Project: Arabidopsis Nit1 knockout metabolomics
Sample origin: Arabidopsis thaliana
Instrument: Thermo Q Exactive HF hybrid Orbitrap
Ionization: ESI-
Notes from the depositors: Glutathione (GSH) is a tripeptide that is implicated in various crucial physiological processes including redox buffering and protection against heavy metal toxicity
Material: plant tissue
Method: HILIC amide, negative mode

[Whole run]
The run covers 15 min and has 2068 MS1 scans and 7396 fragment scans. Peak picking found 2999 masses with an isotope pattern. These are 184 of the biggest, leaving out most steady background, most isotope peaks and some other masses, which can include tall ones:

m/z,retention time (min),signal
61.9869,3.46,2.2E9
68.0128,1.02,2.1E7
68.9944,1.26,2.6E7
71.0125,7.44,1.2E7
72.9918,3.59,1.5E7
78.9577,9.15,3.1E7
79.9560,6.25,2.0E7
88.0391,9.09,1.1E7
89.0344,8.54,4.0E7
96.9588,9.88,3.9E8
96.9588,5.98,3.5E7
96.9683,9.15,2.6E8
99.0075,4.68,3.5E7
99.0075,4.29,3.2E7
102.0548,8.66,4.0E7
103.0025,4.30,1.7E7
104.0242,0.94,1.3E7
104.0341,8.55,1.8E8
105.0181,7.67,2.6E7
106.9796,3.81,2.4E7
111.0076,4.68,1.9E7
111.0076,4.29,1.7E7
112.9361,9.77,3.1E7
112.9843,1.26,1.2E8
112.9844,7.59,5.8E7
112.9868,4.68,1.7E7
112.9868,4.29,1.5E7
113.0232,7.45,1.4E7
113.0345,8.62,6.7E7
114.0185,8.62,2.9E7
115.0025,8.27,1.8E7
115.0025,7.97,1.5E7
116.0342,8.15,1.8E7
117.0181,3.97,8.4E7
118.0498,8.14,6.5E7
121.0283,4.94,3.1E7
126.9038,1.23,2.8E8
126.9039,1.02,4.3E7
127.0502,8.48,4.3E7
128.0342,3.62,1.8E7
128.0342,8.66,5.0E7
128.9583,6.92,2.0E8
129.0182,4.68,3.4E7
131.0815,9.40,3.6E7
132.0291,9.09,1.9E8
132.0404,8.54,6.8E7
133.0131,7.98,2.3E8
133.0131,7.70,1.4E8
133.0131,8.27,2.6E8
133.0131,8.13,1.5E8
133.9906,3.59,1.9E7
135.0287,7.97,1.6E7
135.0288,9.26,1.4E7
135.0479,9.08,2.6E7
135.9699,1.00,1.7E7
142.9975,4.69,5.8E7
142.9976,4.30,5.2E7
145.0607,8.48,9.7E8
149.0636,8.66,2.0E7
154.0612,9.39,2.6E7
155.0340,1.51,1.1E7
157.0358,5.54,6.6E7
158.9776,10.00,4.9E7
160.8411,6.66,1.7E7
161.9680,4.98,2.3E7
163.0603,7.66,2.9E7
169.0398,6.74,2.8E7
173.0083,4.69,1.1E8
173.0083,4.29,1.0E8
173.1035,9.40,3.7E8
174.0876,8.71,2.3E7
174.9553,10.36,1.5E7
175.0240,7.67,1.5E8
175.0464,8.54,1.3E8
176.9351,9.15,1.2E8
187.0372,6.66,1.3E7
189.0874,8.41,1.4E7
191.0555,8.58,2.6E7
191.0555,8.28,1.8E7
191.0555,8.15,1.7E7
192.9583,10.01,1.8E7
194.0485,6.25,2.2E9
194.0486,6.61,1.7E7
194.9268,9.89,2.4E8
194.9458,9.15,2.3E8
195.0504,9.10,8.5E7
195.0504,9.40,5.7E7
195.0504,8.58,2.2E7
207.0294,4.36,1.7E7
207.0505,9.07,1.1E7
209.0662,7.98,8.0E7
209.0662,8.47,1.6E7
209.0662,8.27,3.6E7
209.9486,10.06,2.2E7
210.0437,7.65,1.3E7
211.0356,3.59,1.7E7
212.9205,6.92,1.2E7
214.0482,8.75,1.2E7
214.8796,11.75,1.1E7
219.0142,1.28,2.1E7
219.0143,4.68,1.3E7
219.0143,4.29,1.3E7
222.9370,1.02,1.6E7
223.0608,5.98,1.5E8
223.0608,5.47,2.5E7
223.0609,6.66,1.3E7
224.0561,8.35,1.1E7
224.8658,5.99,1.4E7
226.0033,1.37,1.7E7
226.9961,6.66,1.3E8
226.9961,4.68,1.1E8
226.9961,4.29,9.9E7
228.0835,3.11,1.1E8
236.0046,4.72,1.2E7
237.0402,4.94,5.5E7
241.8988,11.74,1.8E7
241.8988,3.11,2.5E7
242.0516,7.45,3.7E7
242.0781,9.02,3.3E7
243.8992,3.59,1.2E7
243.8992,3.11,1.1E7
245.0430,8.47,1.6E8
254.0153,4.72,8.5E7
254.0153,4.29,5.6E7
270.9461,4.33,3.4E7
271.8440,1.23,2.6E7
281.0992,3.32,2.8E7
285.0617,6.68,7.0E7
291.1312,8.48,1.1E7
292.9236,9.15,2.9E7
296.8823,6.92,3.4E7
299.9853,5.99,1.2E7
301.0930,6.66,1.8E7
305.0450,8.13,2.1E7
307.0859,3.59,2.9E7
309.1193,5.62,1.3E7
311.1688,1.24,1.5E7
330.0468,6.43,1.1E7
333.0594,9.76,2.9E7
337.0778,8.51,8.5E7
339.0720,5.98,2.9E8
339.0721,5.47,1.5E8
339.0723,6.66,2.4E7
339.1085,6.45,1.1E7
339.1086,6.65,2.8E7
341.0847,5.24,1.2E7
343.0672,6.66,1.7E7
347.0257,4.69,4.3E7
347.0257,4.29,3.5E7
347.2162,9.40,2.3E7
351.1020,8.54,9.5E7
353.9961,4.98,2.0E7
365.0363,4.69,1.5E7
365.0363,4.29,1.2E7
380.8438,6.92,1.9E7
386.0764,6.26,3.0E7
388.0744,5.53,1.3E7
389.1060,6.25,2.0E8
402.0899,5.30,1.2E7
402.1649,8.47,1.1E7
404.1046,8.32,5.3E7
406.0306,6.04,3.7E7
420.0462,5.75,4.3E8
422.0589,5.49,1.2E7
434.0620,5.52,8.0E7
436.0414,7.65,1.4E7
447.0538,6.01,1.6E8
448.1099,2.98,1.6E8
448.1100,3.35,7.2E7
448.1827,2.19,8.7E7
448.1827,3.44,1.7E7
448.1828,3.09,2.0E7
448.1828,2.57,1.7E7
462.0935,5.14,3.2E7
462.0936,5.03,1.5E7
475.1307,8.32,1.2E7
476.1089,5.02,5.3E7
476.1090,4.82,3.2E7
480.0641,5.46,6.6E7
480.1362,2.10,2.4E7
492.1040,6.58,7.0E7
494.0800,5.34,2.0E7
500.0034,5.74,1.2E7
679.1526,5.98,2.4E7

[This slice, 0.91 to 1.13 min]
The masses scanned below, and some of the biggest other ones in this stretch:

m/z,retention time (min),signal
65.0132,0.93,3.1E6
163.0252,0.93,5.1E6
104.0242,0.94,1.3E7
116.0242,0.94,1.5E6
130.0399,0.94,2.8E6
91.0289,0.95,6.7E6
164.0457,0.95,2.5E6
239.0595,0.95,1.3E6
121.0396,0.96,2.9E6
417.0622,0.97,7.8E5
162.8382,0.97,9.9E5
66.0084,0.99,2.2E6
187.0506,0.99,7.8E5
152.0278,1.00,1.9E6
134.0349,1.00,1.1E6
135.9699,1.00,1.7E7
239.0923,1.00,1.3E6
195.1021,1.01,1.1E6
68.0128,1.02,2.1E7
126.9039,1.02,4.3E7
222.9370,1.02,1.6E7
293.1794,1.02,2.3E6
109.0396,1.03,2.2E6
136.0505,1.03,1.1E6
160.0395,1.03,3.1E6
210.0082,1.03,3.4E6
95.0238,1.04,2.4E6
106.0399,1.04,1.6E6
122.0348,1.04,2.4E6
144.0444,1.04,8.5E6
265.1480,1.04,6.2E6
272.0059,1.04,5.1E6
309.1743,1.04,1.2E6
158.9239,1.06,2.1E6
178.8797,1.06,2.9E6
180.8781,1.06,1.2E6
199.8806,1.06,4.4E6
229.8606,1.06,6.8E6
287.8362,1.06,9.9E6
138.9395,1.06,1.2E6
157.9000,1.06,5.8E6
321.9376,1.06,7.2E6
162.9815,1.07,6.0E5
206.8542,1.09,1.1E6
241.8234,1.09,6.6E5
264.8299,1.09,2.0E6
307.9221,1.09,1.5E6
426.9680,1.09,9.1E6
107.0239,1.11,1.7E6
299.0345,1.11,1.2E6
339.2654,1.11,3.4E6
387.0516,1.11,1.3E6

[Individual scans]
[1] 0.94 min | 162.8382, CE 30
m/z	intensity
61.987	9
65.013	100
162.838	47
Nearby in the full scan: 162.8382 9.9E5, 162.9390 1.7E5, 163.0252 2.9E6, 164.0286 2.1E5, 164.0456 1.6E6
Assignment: Reads as inorganic or metal-containing ion. A better scan would help confirm this. The spectrum may be mixed.

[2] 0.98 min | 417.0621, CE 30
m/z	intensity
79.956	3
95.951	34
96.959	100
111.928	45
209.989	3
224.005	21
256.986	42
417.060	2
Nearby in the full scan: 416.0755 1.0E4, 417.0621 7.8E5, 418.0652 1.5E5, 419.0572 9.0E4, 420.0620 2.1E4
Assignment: Reads as inorganic or metal-containing ion.

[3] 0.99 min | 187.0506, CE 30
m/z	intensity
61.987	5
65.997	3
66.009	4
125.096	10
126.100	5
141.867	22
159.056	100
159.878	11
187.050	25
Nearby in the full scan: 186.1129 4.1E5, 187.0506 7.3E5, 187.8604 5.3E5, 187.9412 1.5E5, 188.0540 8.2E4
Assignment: Formula candidates: C10H7N2O2-, score 0.79. Top candidate: [M-H]- of C10H8N2O2. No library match.

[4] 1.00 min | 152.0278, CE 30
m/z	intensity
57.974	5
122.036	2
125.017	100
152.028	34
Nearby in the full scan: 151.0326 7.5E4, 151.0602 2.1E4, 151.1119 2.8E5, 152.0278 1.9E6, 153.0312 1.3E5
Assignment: C6H6N3S-; most likely C6H7N3S as [M-H]-. No structure assigned.
Assigned peaks:
57.974 CNS- loss of C5H6N2
125.017 C5H5N2S- loss of HCN
152.028 C6H6N3S- (precursor)

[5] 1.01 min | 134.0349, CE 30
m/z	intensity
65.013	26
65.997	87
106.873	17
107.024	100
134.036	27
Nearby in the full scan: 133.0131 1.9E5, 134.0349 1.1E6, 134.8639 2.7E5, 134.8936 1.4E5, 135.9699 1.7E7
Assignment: C6H4N3O-; most likely C6H5N3O as [M-H]-. No structure assigned.
Chance of each structure for C6H5N3O [M-H]-:
1H-pyrrolo[3,4-c]oxazin-3-imine, N=c1cc2cncc-2[nH]o1, p=7%
cyclopenta[c][1,2,5]oxadiazol-3-ylmethanimine, N=Cn1onc2cccc1-2, p=7%
1H-pyrrolo[3,2-c]oxazin-3-imine, N=c1cc2nccc-2[nH]o1, p=5%
pyrrolo[3,2-c][1,2]oxazol-1-ylmethanimine, N=Cn1occ2nccc1-2, p=3%
none of these, p=78%
Assigned peaks:
65.013 C3HN2- loss of C3H3NO
65.997 C3NO- loss of C3H4N2
107.024 C5H3N2O- loss of HCN
134.036 C6H4N3O- (precursor)

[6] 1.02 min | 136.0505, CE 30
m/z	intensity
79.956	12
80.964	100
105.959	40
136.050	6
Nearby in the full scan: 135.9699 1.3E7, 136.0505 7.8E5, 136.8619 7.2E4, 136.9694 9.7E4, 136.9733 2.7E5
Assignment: Tentative composition C6H6N3O-. The spectrum may be mixed.

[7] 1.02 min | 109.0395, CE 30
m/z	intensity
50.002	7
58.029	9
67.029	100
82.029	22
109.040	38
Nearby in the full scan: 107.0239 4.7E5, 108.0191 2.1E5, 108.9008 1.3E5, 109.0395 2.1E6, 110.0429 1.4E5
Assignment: Neutral losses: HCN to 82.029, C2H2O to 67.029. Low-mass fragments fit 67.029 C3H3N2-. No formula scored well. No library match.

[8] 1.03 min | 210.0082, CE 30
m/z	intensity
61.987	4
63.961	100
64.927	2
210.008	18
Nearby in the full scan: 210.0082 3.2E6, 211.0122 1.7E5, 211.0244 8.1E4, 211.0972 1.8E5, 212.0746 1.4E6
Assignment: Tentative composition C5H8NO6S-. A better scan would help confirm this.

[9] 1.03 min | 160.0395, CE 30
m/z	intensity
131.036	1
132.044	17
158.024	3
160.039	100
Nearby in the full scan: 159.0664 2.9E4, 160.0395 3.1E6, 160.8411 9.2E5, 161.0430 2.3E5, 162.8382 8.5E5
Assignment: C9H6NO2-; most likely C9H7NO2 as [M-H]-. No structure assigned.
Assigned peaks:
132.044 C8H6NO- loss of CO
160.039 C9H6NO2- (precursor)

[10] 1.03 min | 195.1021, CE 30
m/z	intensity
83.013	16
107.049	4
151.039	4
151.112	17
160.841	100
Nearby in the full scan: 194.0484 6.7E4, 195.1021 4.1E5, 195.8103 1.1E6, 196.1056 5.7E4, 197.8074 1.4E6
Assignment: Tentative composition C11H15O3-. Much of the strong signal is not assigned to this ion.

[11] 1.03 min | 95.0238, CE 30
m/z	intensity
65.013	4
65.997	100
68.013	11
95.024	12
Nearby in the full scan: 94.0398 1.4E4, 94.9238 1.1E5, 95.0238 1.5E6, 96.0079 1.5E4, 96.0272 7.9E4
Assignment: C4H3N2O-; most likely C4H4N2O as [M-H]-. No structure assigned.
Assigned peaks:
65.997 C3NO- loss of CH3N
68.013 C3H2NO- loss of HCN
95.024 C4H3N2O- (precursor)

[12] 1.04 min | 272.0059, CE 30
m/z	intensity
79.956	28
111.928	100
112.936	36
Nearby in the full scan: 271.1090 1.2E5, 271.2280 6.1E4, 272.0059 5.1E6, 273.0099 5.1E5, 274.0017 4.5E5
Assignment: Tentative composition C10H10NO4S2-.
Assigned peaks:
112.936 HO3S2- loss of C10H9NO

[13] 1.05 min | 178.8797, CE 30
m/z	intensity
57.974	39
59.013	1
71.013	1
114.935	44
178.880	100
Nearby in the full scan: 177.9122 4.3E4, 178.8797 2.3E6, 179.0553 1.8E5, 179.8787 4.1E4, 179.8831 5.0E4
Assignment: Reads as inorganic or metal-containing ion. A better scan would help confirm this.

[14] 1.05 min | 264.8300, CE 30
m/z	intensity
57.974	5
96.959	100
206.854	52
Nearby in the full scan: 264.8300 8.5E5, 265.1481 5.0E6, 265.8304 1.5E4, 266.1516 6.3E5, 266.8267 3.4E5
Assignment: Reads as inorganic or metal-containing ion. The spectrum may be mixed.

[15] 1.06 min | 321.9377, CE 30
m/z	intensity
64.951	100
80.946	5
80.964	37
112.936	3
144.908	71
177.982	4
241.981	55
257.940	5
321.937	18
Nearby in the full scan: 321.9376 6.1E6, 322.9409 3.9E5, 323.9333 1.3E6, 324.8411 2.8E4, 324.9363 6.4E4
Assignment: Reads as inorganic or metal-containing ion.

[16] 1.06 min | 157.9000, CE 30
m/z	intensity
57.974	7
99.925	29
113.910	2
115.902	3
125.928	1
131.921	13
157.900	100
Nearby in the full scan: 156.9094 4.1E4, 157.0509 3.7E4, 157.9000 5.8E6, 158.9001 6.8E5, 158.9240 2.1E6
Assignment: Reads as inorganic or metal-containing ion.

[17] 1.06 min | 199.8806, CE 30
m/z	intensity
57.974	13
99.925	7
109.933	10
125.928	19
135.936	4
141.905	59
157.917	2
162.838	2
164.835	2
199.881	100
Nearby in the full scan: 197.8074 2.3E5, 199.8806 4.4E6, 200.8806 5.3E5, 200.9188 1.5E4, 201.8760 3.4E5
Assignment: Reads as inorganic or metal-containing ion.

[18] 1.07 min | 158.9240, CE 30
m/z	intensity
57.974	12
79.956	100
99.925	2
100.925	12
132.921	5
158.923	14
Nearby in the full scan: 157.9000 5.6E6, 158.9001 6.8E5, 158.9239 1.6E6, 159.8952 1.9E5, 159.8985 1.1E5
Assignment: Reads as inorganic or metal-containing ion.

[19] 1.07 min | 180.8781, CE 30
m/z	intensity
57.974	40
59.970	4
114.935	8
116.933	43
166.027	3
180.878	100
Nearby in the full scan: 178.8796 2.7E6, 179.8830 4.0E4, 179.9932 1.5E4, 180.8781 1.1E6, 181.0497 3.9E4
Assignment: Reads as inorganic or metal-containing ion.

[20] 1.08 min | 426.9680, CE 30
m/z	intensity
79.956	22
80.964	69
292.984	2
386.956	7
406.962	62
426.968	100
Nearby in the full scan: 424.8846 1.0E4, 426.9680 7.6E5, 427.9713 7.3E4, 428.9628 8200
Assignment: Reads as inorganic or metal-containing ion.

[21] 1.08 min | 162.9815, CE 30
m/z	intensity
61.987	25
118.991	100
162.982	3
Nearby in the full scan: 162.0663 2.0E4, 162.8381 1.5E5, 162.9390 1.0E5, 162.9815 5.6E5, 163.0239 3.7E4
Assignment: Tentative composition C3F5O2-.
Assigned peaks:
118.991 C2F5- loss of CO2
162.982 C3F5O2- (precursor)

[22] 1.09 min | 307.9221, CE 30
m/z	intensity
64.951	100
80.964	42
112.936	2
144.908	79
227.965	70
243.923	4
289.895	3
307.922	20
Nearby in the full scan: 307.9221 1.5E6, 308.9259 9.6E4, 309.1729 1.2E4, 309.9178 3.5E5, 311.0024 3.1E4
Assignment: Reads as inorganic or metal-containing ion.

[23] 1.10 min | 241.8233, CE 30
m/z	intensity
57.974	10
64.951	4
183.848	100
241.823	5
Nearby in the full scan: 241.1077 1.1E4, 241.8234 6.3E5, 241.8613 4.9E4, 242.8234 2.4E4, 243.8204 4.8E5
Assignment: Reads as inorganic or metal-containing ion.

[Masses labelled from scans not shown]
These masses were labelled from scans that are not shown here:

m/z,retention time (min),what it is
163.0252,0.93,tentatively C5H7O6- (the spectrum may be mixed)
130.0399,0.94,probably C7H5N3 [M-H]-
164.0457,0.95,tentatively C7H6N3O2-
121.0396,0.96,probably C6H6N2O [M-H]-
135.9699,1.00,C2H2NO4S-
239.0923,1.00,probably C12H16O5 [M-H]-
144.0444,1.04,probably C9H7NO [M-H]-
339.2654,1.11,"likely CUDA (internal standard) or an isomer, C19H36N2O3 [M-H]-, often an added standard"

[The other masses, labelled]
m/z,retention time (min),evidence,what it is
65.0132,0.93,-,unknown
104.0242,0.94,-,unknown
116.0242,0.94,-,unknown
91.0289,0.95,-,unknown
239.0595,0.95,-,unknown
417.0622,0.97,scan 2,probably an inorganic or metal-containing ion
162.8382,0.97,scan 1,probably an inorganic or metal-containing ion
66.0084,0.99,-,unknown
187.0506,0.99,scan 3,unknown
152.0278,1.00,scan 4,probably C6H7N3S [M-H]-
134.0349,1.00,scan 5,probably C6H5N3O [M-H]-
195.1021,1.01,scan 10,tentatively C11H15O3- (the spectrum may be mixed)
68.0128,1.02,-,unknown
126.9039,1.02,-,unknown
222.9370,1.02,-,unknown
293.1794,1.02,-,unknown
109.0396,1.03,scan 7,unknown
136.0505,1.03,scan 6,tentatively C6H6N3O- (the spectrum may be mixed)
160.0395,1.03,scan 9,probably C9H7NO2 [M-H]-
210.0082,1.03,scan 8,tentatively C5H8NO6S-
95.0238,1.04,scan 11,probably C4H4N2O [M-H]-
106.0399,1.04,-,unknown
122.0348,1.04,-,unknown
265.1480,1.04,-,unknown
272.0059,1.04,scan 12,tentatively C10H10NO4S2-
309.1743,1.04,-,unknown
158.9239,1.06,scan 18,probably an inorganic or metal-containing ion
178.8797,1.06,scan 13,probably an inorganic or metal-containing ion
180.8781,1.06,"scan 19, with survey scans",probably an isotope peak of 178.8797
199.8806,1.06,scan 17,probably an inorganic or metal-containing ion
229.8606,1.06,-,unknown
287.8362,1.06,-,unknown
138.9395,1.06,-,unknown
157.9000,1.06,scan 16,probably an inorganic or metal-containing ion
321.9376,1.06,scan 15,probably an inorganic or metal-containing ion
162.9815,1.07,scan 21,tentatively C3F5O2-
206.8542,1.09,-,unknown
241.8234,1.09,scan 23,probably an inorganic or metal-containing ion
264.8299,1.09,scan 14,probably an inorganic or metal-containing ion
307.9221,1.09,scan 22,probably an inorganic or metal-containing ion
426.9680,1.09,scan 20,probably an inorganic or metal-containing ion
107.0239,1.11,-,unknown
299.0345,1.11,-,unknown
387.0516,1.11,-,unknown